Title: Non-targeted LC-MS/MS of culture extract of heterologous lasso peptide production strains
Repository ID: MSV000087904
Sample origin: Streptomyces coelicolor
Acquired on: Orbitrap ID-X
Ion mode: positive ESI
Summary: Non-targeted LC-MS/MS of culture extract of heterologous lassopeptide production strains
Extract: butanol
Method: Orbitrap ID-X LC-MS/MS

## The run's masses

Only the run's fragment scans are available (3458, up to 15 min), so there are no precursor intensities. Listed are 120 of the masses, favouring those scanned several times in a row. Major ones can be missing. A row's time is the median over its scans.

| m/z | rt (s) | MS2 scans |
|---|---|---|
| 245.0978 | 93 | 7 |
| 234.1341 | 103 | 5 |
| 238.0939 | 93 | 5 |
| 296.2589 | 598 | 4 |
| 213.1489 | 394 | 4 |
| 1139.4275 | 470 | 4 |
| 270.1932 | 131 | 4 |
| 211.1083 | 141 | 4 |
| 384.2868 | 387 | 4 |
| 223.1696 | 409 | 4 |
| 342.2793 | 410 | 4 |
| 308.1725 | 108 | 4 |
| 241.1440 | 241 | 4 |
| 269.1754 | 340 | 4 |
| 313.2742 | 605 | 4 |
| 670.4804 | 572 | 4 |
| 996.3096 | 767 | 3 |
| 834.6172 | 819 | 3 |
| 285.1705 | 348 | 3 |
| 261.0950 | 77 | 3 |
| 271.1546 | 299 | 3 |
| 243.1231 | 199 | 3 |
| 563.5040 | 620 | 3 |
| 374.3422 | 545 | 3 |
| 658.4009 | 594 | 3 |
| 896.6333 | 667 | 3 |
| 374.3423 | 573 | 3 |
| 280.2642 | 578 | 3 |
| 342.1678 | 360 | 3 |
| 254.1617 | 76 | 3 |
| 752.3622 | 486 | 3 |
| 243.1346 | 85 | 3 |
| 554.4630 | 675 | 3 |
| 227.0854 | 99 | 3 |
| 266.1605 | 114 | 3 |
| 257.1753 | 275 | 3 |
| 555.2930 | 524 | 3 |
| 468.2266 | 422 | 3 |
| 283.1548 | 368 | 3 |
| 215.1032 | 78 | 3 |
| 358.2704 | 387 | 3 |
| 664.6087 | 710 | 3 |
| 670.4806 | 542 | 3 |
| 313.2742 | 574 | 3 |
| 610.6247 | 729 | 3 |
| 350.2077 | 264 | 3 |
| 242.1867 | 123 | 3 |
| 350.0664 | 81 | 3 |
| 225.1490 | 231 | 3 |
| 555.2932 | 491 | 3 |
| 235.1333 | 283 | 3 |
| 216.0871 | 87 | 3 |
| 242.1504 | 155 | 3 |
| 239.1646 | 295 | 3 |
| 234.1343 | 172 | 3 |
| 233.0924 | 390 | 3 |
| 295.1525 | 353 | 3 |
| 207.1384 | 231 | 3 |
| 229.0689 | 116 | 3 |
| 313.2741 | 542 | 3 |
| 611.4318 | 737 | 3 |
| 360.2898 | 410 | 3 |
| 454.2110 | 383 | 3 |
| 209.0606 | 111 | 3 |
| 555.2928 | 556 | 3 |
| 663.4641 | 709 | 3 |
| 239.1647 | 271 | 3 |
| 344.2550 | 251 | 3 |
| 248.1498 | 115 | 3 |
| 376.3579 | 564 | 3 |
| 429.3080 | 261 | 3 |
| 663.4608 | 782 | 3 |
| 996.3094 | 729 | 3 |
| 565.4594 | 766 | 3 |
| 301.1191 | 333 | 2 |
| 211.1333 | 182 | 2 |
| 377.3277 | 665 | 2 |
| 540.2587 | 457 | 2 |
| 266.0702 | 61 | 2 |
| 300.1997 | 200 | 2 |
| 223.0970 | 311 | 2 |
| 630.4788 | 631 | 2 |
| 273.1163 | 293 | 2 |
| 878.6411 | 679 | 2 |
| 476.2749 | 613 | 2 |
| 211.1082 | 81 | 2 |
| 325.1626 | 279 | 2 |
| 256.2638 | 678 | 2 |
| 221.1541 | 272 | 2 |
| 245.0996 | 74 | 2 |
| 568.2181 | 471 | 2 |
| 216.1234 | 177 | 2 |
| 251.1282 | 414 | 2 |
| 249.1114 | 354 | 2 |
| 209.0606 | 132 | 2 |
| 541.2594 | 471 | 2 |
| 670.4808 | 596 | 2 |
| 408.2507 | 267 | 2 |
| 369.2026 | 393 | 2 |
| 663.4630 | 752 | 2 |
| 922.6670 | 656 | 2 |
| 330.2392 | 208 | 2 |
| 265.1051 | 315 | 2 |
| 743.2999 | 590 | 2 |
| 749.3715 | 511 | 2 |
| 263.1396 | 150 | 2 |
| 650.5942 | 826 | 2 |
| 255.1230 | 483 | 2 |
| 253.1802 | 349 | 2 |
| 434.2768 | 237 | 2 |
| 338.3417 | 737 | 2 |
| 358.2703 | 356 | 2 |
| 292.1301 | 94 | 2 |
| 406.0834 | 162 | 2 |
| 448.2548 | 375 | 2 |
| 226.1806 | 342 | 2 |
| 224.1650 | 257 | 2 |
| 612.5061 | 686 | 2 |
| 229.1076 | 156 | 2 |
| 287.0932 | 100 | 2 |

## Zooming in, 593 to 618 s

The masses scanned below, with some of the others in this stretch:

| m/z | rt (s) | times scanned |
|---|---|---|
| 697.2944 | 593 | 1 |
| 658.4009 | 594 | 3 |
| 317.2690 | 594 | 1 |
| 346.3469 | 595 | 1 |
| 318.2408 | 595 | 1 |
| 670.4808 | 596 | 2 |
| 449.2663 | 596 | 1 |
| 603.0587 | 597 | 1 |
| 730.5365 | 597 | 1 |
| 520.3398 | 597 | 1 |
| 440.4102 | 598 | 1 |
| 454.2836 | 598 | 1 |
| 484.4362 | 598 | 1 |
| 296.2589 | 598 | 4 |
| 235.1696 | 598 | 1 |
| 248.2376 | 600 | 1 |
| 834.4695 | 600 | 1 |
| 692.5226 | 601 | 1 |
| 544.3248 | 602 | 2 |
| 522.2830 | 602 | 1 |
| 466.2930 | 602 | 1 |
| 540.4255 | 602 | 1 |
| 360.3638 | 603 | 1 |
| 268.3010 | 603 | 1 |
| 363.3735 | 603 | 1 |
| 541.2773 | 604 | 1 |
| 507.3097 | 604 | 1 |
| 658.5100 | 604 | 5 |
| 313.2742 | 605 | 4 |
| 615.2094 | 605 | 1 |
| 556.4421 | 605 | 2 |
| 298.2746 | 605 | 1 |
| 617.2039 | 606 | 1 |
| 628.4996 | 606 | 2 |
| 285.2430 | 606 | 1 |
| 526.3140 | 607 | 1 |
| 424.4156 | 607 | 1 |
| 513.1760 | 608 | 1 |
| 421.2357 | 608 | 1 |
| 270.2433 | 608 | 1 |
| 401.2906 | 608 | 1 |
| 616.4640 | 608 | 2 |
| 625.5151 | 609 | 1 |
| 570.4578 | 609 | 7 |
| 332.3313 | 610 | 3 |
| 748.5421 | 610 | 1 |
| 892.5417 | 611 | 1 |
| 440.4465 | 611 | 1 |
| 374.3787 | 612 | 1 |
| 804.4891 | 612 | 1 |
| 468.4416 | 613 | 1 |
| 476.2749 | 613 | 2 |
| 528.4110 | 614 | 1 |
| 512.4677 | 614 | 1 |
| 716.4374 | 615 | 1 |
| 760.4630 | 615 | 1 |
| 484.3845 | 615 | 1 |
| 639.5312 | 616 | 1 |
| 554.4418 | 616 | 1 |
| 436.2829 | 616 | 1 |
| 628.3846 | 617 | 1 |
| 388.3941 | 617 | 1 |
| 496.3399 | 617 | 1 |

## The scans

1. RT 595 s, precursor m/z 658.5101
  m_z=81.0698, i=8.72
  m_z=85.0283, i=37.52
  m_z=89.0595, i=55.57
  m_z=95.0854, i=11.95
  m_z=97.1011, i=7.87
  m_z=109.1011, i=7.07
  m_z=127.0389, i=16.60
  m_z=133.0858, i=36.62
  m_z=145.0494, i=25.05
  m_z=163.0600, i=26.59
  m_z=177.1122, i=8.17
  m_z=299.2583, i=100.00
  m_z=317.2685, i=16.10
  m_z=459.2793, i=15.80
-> C33H72NO11+; most likely C33H68O11 as [M+NH4]+. No structure assigned.
Peak assignments: 459.2793 C20H43O11+; 317.2685 C18H37O4+; 299.2583 C18H35O3+; 177.1122 C8H17O4+; 163.0600 C6H11O5+; 145.0494 C6H9O4+; 133.0858 C6H13O3+; 127.0389 C6H7O3+; 109.1011 C8H13+; 97.1011 C7H13+; 95.0854 C7H11+; 89.0595 C4H9O2+; 85.0283 C4H5O2+; 81.0698 C6H9+
Ranked candidates for C33H68O11 [M+NH4]+: C13-Alcohol-10-ethoxylate, CCCCCCCCCCCCCOCCOCCOCCOCCOCCOCCOCCOCCOCCOCCO (0.14); other (0.86)

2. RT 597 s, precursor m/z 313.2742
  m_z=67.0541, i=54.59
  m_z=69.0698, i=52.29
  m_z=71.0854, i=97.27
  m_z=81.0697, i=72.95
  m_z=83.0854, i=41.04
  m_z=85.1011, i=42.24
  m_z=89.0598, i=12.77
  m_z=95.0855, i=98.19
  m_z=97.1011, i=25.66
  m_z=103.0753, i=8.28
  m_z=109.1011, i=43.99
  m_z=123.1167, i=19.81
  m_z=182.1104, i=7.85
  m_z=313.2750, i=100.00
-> Composition C19H37O3+; not identified further. Likely class: Glycerolipids.
Peak assignments: 313.2750 C19H37O3+ (precursor); 123.1167 C9H15+; 109.1011 C8H13+; 103.0753 C5H11O2+; 97.1011 C7H13+; 95.0855 C7H11+; 85.1011 C6H13+; 83.0854 C6H11+; 81.0697 C6H9+; 71.0854 C5H11+; 69.0698 C5H9+; 67.0541 C5H7+

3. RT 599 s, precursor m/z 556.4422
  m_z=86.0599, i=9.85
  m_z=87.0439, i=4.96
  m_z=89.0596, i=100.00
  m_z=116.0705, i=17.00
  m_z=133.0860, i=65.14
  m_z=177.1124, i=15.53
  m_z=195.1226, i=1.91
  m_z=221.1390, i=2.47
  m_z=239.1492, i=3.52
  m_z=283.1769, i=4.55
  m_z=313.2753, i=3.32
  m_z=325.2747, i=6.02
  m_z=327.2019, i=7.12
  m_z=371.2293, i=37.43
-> [M+NH4]+ of C28H58O9; probably Octaethylene glycol monododecyl ether, CCCCCCCCCCCCOCCOCCOCCOCCOCCOCCOCCOCCO or a near isomer. Likely class: Organooxygen compounds.
Peak assignments: 327.2019 C14H31O8+; 177.1124 C8H17O4+; 133.0860 C6H13O3+; 89.0596 C4H9O2+; 87.0439 C4H7O2+

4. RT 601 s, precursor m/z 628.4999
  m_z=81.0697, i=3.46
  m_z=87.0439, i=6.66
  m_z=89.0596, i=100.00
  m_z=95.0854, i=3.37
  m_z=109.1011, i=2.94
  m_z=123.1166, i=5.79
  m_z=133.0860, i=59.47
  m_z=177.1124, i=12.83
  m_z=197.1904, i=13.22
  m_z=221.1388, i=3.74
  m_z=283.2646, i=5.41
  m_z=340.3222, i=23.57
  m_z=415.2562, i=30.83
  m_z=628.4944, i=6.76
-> Composition C32H70NO10+; not identified further. Likely class: Organooxygen compounds.
Peak assignments: 628.4944 C32H70NO10+ (precursor); 340.3222 C21H42NO2+; 197.1904 C13H25O+; 177.1124 C8H17O4+; 133.0860 C6H13O3+; 123.1166 C9H15+; 89.0596 C4H9O2+; 87.0439 C4H7O2+

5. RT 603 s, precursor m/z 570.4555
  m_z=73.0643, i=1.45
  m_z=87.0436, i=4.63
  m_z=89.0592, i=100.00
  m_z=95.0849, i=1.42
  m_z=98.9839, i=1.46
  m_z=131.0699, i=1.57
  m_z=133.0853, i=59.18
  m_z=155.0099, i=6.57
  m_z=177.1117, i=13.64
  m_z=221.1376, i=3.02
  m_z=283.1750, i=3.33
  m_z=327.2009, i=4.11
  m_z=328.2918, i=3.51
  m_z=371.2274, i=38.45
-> C29H64NO9+; most likely C29H60O9 as [M+NH4]+. No structure assigned. Likely class: Organooxygen compounds.
Peak assignments: 371.2274 C16H35O9+; 327.2009 C14H31O8+; 177.1117 C8H17O4+; 133.0853 C6H13O3+; 89.0592 C4H9O2+; 87.0436 C4H7O2+
Ranked candidates for C29H60O9 [M+NH4]+: CCCCCCCCCCCC(C)OCCOCCOCCOCCOCCOCCOCCOCCO (0.26); CCCCCCCCCCCCCOCCOCCOCCOCCOCCOCCOCCOCCO (0.14); CCCCCCCCCCC(CC)OCCOCCOCCOCCOCCOCCOCCOCCO (in silico) (0.04); CCCCCCC(CCCCCC)OCCOCCOCCOCCOCCOCCOCCOCCO (in silico) (0.03); other (0.53)

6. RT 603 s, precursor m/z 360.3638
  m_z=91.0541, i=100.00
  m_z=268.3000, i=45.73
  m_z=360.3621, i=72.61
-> [M]+ of C25H46N: Cetalkonium, CCCCCCCCCCCCCCCC[N+](C)(C)Cc1ccccc1, or an isomer much like it. Likely class: Benzene and substituted derivatives.
Peak assignments: 360.3621 C25H46N+ (precursor); 268.3000 C18H38N+; 91.0541 C7H7+

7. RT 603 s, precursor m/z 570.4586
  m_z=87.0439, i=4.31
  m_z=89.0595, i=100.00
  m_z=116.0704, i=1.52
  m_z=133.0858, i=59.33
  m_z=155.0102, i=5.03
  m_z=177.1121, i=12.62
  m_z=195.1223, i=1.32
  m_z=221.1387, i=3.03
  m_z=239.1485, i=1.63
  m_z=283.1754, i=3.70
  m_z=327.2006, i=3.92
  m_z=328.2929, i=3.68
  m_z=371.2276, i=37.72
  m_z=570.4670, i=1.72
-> C29H64NO9+; most likely C29H60O9 as [M+NH4]+. No structure assigned. Likely class: Organooxygen compounds.
Peak assignments: 371.2276 C16H35O9+; 177.1121 C8H17O4+; 133.0858 C6H13O3+; 89.0595 C4H9O2+; 87.0439 C4H7O2+
Ranked candidates for C29H60O9 [M+NH4]+: CCCCCCCCCCCC(C)OCCOCCOCCOCCOCCOCCOCCOCCO (0.26); CCCCCCCCCCCCCOCCOCCOCCOCCOCCOCCOCCOCCO (0.14); CCCCCCCCCCC(CC)OCCOCCOCCOCCOCCOCCOCCOCCO (in silico) (0.04); CCCCCCC(CCCCCC)OCCOCCOCCOCCOCCOCCOCCOCCO (in silico) (0.03); other (0.53)

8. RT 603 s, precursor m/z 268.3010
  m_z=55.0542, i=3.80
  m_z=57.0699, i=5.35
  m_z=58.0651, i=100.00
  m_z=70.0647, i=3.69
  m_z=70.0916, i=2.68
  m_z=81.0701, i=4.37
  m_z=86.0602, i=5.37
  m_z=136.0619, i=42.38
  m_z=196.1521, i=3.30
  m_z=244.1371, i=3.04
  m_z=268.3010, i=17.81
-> Composition C18H38N+; not identified further. May be an in-source fragment.
Peak assignments: 268.3010 C18H38N+ (precursor); 81.0701 C6H9+; 58.0651 C3H8N+; 57.0699 C4H9+

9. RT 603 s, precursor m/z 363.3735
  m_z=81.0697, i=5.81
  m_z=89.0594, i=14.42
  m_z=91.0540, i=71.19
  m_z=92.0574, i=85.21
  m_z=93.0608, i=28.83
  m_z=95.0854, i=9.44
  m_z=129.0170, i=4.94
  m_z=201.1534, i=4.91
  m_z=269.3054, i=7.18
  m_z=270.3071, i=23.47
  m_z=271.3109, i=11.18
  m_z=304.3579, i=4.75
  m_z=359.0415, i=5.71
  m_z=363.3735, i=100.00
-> Ion formula probably C24H47N2+. This ion alone may not settle the call.

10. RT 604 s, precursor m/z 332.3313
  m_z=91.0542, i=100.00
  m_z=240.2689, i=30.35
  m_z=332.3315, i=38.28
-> [M]+ of C23H42N: Benzyl-dimethyl-tetradecylammonium, CCCCCCCCCCCCCC[N+](C)(C)Cc1ccccc1, or an isomer much like it. Likely class: Benzene and substituted derivatives.
Peak assignments: 332.3315 C23H42N+ (precursor); 240.2689 C16H34N+; 91.0542 C7H7+

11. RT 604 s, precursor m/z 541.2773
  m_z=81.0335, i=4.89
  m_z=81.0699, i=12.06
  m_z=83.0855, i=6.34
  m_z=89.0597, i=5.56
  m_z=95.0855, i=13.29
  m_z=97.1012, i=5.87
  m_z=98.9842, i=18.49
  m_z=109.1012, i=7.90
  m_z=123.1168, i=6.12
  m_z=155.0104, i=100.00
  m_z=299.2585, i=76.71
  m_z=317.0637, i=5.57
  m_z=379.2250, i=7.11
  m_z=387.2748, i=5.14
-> A weak lead: LPI 15:0, C24H47O12P, [M+H-H2O]+.
Peak assignments: 387.2748 C21H39O6+; 379.2250 C18H36O6P+; 317.0637 C9H18O10P+; 299.2585 C18H35O3+; 155.0104 C3H8O5P+; 123.1168 C9H15+; 109.1012 C8H13+; 98.9842 H4O4P+; 97.1012 C7H13+; 95.0855 C7H11+; 89.0597 C4H9O2+; 83.0855 C6H11+; 81.0699 C6H9+; 81.0335 C5H5O+

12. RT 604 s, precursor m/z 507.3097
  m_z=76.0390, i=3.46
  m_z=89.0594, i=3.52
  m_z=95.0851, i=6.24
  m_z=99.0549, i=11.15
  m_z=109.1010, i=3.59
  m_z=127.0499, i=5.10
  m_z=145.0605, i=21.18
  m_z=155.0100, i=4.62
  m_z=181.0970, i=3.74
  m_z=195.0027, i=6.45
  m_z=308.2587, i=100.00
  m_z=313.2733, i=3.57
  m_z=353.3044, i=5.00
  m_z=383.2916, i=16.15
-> By mass alone: 145.0605 C5H9N2O3+, 127.0499 C5H7N2O2+, 99.0549 C4H7N2O+, 95.0851 C7H11+.

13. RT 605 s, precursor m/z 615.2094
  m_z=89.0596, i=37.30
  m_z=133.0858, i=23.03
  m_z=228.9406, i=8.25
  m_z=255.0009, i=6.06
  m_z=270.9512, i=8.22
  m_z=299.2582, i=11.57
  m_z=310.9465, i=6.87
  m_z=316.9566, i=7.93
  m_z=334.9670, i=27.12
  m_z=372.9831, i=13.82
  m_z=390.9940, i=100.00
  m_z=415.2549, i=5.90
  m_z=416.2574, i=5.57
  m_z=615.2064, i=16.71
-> By mass alone: 133.0858 C6H13O3+, 89.0596 C4H9O2+.

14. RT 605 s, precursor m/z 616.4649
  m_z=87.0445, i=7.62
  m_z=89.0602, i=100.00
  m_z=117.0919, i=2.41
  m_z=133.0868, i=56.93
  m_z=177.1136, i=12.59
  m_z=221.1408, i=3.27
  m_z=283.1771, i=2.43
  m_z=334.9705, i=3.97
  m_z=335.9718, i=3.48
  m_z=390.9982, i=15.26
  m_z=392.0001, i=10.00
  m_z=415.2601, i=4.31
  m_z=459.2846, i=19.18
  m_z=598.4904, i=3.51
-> C30H66NO11+; most likely C30H62O11 as [M+NH4]+. No structure assigned. A better scan would help confirm this.
Peak assignments: 133.0868 C6H13O3+; 89.0602 C4H9O2+; 87.0445 C4H7O2+
Ranked candidates for C30H62O11 [M+NH4]+: CCCCCCCCCCOCCOCCOCCOCCOCCOCCOCCOCCOCCOCCO (0.15); other (0.85)

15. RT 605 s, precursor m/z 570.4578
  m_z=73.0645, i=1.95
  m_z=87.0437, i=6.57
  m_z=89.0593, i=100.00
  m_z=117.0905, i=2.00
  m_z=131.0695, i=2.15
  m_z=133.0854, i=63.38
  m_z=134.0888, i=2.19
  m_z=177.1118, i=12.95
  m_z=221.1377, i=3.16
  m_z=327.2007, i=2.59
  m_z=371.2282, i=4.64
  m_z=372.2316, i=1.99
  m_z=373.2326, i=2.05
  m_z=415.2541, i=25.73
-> C29H64NO9+; most likely C29H60O9 as [M+NH4]+. No structure assigned. Likely class: Organooxygen compounds.
Peak assignments: 371.2282 C16H35O9+; 177.1118 C8H17O4+; 133.0854 C6H13O3+; 89.0593 C4H9O2+; 87.0437 C4H7O2+
Ranked candidates for C29H60O9 [M+NH4]+: CCCCCCCCCCCC(C)OCCOCCOCCOCCOCCOCCOCCOCCO (0.26); CCCCCCCCCCCCCOCCOCCOCCOCCOCCOCCOCCOCCO (0.14); CCCCCCCCCCC(CC)OCCOCCOCCOCCOCCOCCOCCOCCO (in silico) (0.04); CCCCCCC(CCCCCC)OCCOCCOCCOCCOCCOCCOCCOCCO (in silico) (0.03); other (0.53)

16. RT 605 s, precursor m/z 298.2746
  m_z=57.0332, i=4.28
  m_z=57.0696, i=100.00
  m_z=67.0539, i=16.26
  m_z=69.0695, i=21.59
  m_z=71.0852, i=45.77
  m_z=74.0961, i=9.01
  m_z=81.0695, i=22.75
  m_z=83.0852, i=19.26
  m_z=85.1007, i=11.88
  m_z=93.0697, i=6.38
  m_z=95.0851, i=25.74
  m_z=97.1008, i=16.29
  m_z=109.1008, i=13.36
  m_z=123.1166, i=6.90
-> Composition C18H36NO2+; not identified further.
Peak assignments: 123.1166 C9H15+; 109.1008 C8H13+; 97.1008 C7H13+; 95.0851 C7H11+; 93.0697 C7H9+; 85.1007 C6H13+; 83.0852 C6H11+; 81.0695 C6H9+; 71.0852 C5H11+; 69.0695 C5H9+; 67.0539 C5H7+; 57.0696 C4H9+; 57.0332 C3H5O+

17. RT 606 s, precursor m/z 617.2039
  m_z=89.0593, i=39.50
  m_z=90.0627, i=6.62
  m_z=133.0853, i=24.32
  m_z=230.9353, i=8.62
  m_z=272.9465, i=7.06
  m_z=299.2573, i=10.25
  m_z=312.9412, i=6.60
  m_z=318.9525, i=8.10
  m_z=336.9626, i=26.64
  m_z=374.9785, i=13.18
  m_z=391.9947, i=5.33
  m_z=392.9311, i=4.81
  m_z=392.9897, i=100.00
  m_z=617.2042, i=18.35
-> Tentative formulas, best first: C22H37N2O18+, score 0.37. By mass alone: 89.0593 C4H9O2+.

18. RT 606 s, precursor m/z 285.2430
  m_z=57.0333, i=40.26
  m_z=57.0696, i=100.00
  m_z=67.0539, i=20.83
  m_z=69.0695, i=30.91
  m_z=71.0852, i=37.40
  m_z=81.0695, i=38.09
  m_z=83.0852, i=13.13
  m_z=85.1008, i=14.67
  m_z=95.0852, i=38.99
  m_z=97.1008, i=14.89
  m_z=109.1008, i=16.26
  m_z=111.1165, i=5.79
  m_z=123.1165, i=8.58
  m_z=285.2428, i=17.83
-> Composition C17H33O3+; not identified further. Likely class: Glycerolipids.
Peak assignments: 285.2428 C17H33O3+ (precursor); 123.1165 C9H15+; 111.1165 C8H15+; 109.1008 C8H13+; 97.1008 C7H13+; 95.0852 C7H11+; 85.1008 C6H13+; 83.0852 C6H11+; 81.0695 C6H9+; 71.0852 C5H11+; 69.0695 C5H9+; 67.0539 C5H7+; 57.0696 C4H9+; 57.0333 C3H5O+

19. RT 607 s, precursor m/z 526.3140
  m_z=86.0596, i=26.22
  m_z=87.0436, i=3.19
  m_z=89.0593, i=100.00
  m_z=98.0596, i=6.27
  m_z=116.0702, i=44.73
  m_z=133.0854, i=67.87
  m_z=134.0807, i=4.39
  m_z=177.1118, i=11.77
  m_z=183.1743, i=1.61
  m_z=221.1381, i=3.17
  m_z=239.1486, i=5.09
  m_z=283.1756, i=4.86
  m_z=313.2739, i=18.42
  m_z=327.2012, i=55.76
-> Tentative formulas, best first: C24H49NO9P+, score 0.39. By mass alone: 116.0702 C5H10NO2+, 89.0593 C4H9O2+, 86.0596 C4H8NO+.

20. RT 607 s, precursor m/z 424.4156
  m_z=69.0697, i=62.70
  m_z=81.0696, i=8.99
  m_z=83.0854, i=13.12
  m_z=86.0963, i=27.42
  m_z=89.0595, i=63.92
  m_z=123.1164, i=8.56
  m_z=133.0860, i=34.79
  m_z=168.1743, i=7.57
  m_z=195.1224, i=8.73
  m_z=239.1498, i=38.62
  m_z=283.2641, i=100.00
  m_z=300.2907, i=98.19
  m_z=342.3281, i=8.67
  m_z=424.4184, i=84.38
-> By mass alone: 168.1743 C11H22N+, 133.0860 C6H13O3+, 123.1164 C9H15+, 89.0595 C4H9O2+, 86.0963 C5H12N+, 83.0854 C6H11+, 81.0696 C6H9+, 69.0697 C5H9+.

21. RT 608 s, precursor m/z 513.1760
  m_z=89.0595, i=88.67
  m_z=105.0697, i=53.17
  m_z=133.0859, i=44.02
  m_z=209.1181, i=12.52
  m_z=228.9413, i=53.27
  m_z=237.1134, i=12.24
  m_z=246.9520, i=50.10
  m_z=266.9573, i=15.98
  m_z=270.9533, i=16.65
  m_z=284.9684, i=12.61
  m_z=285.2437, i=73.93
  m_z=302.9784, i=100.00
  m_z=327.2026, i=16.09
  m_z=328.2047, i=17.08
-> By mass alone: 133.0859 C6H13O3+, 105.0697 C8H9+, 89.0595 C4H9O2+.

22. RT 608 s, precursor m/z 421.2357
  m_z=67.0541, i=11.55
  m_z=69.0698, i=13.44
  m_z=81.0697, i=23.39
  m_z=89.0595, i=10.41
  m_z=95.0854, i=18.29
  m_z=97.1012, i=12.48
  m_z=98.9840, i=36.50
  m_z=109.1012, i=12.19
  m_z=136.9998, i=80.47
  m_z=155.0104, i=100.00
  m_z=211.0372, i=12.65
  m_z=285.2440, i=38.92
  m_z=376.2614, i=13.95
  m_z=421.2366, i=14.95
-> Probably LPG 14:0, C20H41O9P, as [M+H-2H2O]+.
Peak assignments: 421.2366 C20H38O7P+ (precursor); 211.0372 C6H12O6P+; 155.0104 C3H8O5P+; 136.9998 C3H6O4P+; 109.1012 C8H13+; 98.9840 H4O4P+; 97.1012 C7H13+; 95.0854 C7H11+; 89.0595 C4H9O2+; 81.0697 C6H9+; 69.0698 C5H9+; 67.0541 C5H7+

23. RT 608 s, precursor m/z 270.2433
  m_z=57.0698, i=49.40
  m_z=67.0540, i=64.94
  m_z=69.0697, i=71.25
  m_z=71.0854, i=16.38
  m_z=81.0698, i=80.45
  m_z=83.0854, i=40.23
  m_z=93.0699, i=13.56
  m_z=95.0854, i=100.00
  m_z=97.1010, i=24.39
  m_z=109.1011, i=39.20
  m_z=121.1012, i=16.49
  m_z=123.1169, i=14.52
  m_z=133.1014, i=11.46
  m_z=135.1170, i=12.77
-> C16H32NO2+; most likely C16H28O2 as [M+NH4]+. No structure assigned.
Peak assignments: 135.1170 C10H15+; 133.1014 C10H13+; 123.1169 C9H15+; 121.1012 C9H13+; 109.1011 C8H13+; 97.1010 C7H13+; 95.0854 C7H11+; 93.0699 C7H9+; 83.0854 C6H11+; 81.0698 C6H9+; 71.0854 C5H11+; 69.0697 C5H9+; 67.0540 C5H7+; 57.0698 C4H9+

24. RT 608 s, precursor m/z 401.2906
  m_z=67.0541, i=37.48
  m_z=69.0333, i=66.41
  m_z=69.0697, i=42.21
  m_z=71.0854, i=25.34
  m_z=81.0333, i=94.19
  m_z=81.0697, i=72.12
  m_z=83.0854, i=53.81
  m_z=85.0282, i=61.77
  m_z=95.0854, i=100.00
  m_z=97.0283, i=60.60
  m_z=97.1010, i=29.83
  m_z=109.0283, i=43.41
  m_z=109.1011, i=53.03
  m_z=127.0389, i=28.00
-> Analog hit: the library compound | CCCCCCCCCCCCCCCC(=O)OCC(O)c1oc(O)c(O)c1O | [M+H]+ | delta -13.9793 | +H2 -O. (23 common, 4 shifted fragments) Likely C22H40O6, observed as [M+H]+. The link is tentative.
Peak assignments: 127.0389 C6H7O3+; 109.1011 C8H13+; 97.1010 C7H13+; 97.0283 C5H5O2+; 95.0854 C7H11+; 85.0282 C4H5O2+; 83.0854 C6H11+; 81.0697 C6H9+; 81.0333 C5H5O+; 71.0854 C5H11+; 69.0697 C5H9+; 69.0333 C4H5O+; 67.0541 C5H7+

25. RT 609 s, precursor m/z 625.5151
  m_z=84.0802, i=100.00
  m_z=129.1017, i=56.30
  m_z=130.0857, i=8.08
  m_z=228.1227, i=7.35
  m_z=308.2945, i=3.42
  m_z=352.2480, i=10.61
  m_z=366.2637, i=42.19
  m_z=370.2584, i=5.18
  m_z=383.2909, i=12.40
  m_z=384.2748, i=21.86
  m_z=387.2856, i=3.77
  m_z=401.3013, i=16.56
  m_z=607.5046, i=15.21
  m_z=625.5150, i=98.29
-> C36H69N2O6+; most likely C36H68N2O6 as [M+H]+. No structure assigned.
Peak assignments: 625.5150 C36H69N2O6+ (precursor); 607.5046 C36H67N2O5+; 401.3013 C21H41N2O5+; 384.2748 C21H38NO5+; 383.2909 C21H39N2O4+; 370.2584 C20H36NO5+; 366.2637 C21H36NO4+; 352.2480 C20H34NO4+; 228.1227 C11H18NO4+; 130.0857 C6H12NO2+; 129.1017 C6H13N2O+; 84.0802 C5H10N+

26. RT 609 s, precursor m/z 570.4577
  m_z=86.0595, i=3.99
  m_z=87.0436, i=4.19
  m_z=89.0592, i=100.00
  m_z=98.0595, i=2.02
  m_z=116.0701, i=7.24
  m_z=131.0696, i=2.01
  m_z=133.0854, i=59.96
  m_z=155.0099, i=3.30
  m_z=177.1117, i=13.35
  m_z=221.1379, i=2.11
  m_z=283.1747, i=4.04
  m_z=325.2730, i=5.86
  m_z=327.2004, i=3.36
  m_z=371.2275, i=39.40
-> C29H64NO9+; most likely C29H60O9 as [M+NH4]+. No structure assigned. Likely class: Organooxygen compounds.
Peak assignments: 371.2275 C16H35O9+; 283.1747 C12H27O7+; 177.1117 C8H17O4+; 133.0854 C6H13O3+; 89.0592 C4H9O2+; 87.0436 C4H7O2+
Ranked candidates for C29H60O9 [M+NH4]+: CCCCCCCCCCCC(C)OCCOCCOCCOCCOCCOCCOCCOCCO (0.26); CCCCCCCCCCCCCOCCOCCOCCOCCOCCOCCOCCOCCO (0.14); CCCCCCCCCCC(CC)OCCOCCOCCOCCOCCOCCOCCOCCO (in silico) (0.04); CCCCCCC(CCCCCC)OCCOCCOCCOCCOCCOCCOCCOCCO (in silico) (0.03); other (0.53)

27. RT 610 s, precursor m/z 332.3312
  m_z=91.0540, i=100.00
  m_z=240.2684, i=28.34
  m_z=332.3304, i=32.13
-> [M]+ of C23H42N: Benzyl-dimethyl-tetradecylammonium, CCCCCCCCCCCCCC[N+](C)(C)Cc1ccccc1, or an isomer much like it. Likely class: Benzene and substituted derivatives.
Peak assignments: 332.3304 C23H42N+ (precursor); 240.2684 C16H34N+; 91.0540 C7H7+

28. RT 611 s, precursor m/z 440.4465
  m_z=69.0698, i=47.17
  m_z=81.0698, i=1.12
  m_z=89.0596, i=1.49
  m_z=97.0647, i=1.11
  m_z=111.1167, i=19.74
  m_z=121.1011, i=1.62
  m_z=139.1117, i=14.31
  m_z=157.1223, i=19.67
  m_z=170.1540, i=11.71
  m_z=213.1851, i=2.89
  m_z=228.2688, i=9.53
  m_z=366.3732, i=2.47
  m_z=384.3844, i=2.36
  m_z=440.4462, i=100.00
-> Ion formula probably C28H58NO2+.
Peak assignments: 440.4462 C28H58NO2+ (precursor); 384.3844 C24H50NO2+; 366.3732 C24H48NO+; 228.2688 C15H34N+; 213.1851 C13H25O2+; 170.1540 C10H20NO+; 157.1223 C9H17O2+; 139.1117 C9H15O+; 111.1167 C8H15+; 69.0698 C5H9+

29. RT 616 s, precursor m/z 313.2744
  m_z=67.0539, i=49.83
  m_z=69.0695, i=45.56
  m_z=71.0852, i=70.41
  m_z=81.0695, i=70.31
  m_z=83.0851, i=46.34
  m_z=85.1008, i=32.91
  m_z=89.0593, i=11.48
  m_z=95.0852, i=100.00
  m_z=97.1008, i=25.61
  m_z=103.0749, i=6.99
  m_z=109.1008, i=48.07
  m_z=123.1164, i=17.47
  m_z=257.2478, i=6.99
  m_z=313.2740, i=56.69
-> Composition C19H37O3+; not identified further. Likely class: Glycerolipids.
Peak assignments: 313.2740 C19H37O3+ (precursor); 257.2478 C16H33O2+; 123.1164 C9H15+; 109.1008 C8H13+; 103.0749 C5H11O2+; 97.1008 C7H13+; 95.0852 C7H11+; 85.1008 C6H13+; 83.0851 C6H11+; 81.0695 C6H9+; 71.0852 C5H11+; 69.0695 C5H9+; 67.0539 C5H7+

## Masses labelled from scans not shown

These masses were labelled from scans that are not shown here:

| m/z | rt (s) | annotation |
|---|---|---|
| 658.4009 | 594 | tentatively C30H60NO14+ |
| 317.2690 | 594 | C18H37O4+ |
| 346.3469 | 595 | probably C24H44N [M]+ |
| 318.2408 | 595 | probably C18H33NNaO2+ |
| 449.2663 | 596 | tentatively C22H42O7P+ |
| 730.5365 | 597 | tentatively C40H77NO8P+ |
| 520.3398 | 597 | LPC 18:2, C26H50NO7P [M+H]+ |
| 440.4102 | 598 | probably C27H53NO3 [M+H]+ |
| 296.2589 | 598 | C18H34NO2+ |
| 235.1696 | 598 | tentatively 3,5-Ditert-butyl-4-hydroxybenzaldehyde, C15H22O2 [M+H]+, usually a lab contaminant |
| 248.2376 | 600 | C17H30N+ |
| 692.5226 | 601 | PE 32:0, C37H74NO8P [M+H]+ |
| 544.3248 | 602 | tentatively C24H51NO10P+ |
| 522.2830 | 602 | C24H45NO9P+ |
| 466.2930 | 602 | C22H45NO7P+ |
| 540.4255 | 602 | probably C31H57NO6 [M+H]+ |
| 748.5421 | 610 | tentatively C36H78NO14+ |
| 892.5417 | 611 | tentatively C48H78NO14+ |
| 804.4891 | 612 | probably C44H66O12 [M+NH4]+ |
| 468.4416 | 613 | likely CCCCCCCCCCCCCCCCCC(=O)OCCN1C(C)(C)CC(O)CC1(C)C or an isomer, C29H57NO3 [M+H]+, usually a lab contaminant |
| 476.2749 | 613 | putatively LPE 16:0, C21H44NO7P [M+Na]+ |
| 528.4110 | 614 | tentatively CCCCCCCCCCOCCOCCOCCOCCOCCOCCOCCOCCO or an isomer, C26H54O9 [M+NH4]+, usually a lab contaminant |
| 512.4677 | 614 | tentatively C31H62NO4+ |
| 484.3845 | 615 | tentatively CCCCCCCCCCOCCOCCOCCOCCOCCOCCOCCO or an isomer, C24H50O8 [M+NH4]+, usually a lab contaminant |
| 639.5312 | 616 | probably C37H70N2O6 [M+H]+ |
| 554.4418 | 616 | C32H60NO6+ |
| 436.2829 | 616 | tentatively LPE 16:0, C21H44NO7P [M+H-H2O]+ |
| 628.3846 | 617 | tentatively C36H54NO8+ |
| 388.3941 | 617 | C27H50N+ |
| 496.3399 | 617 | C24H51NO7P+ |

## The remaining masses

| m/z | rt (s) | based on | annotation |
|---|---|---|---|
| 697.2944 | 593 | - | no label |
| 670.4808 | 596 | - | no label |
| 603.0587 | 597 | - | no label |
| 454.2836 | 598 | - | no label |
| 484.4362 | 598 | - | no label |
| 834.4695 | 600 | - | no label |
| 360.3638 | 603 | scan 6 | Cetalkonium or an isomer, C25H46N [M]+, usually a lab contaminant |
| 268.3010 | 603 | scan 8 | C18H38N+ |
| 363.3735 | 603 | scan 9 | tentatively C24H47N2+ |
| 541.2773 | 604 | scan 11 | tentatively LPI 15:0, C24H47O12P [M+H-H2O]+ |
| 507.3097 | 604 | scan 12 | no label |
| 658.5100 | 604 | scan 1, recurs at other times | probably C33H68O11 [M+NH4]+ (perhaps background, or a peak's tail) |
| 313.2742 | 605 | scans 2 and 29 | C19H37O3+ |
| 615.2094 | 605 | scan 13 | no label |
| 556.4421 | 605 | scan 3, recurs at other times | likely Octaethylene glycol monododecyl ether or an isomer, C28H58O9 [M+NH4]+, usually a lab contaminant (perhaps background, or a peak's tail) |
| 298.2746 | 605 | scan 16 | C18H36NO2+ |
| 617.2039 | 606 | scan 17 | no label |
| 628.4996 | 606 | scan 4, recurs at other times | C32H70NO10+ (perhaps background, or a peak's tail) |
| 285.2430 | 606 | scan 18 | C17H33O3+ |
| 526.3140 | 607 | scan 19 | no label |
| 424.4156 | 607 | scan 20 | no label |
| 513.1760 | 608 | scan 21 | no label |
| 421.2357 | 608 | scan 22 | likely LPG 14:0, C20H41O9P [M+H-2H2O]+ |
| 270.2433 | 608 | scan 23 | probably C16H28O2 [M+NH4]+ |
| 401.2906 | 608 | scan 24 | probably C22H40O6 [M+H]+ |
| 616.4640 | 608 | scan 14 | probably C30H62O11 [M+NH4]+ |
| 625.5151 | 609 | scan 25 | probably C36H68N2O6 [M+H]+ |
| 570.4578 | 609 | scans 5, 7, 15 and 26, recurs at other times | probably C29H60O9 [M+NH4]+ (perhaps background, or a peak's tail) |
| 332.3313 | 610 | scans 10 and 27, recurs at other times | Benzyl-dimethyl-tetradecylammonium or an isomer, C23H42N [M]+, usually a lab contaminant (perhaps background, or a peak's tail) |
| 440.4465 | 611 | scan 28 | tentatively C28H58NO2+ |
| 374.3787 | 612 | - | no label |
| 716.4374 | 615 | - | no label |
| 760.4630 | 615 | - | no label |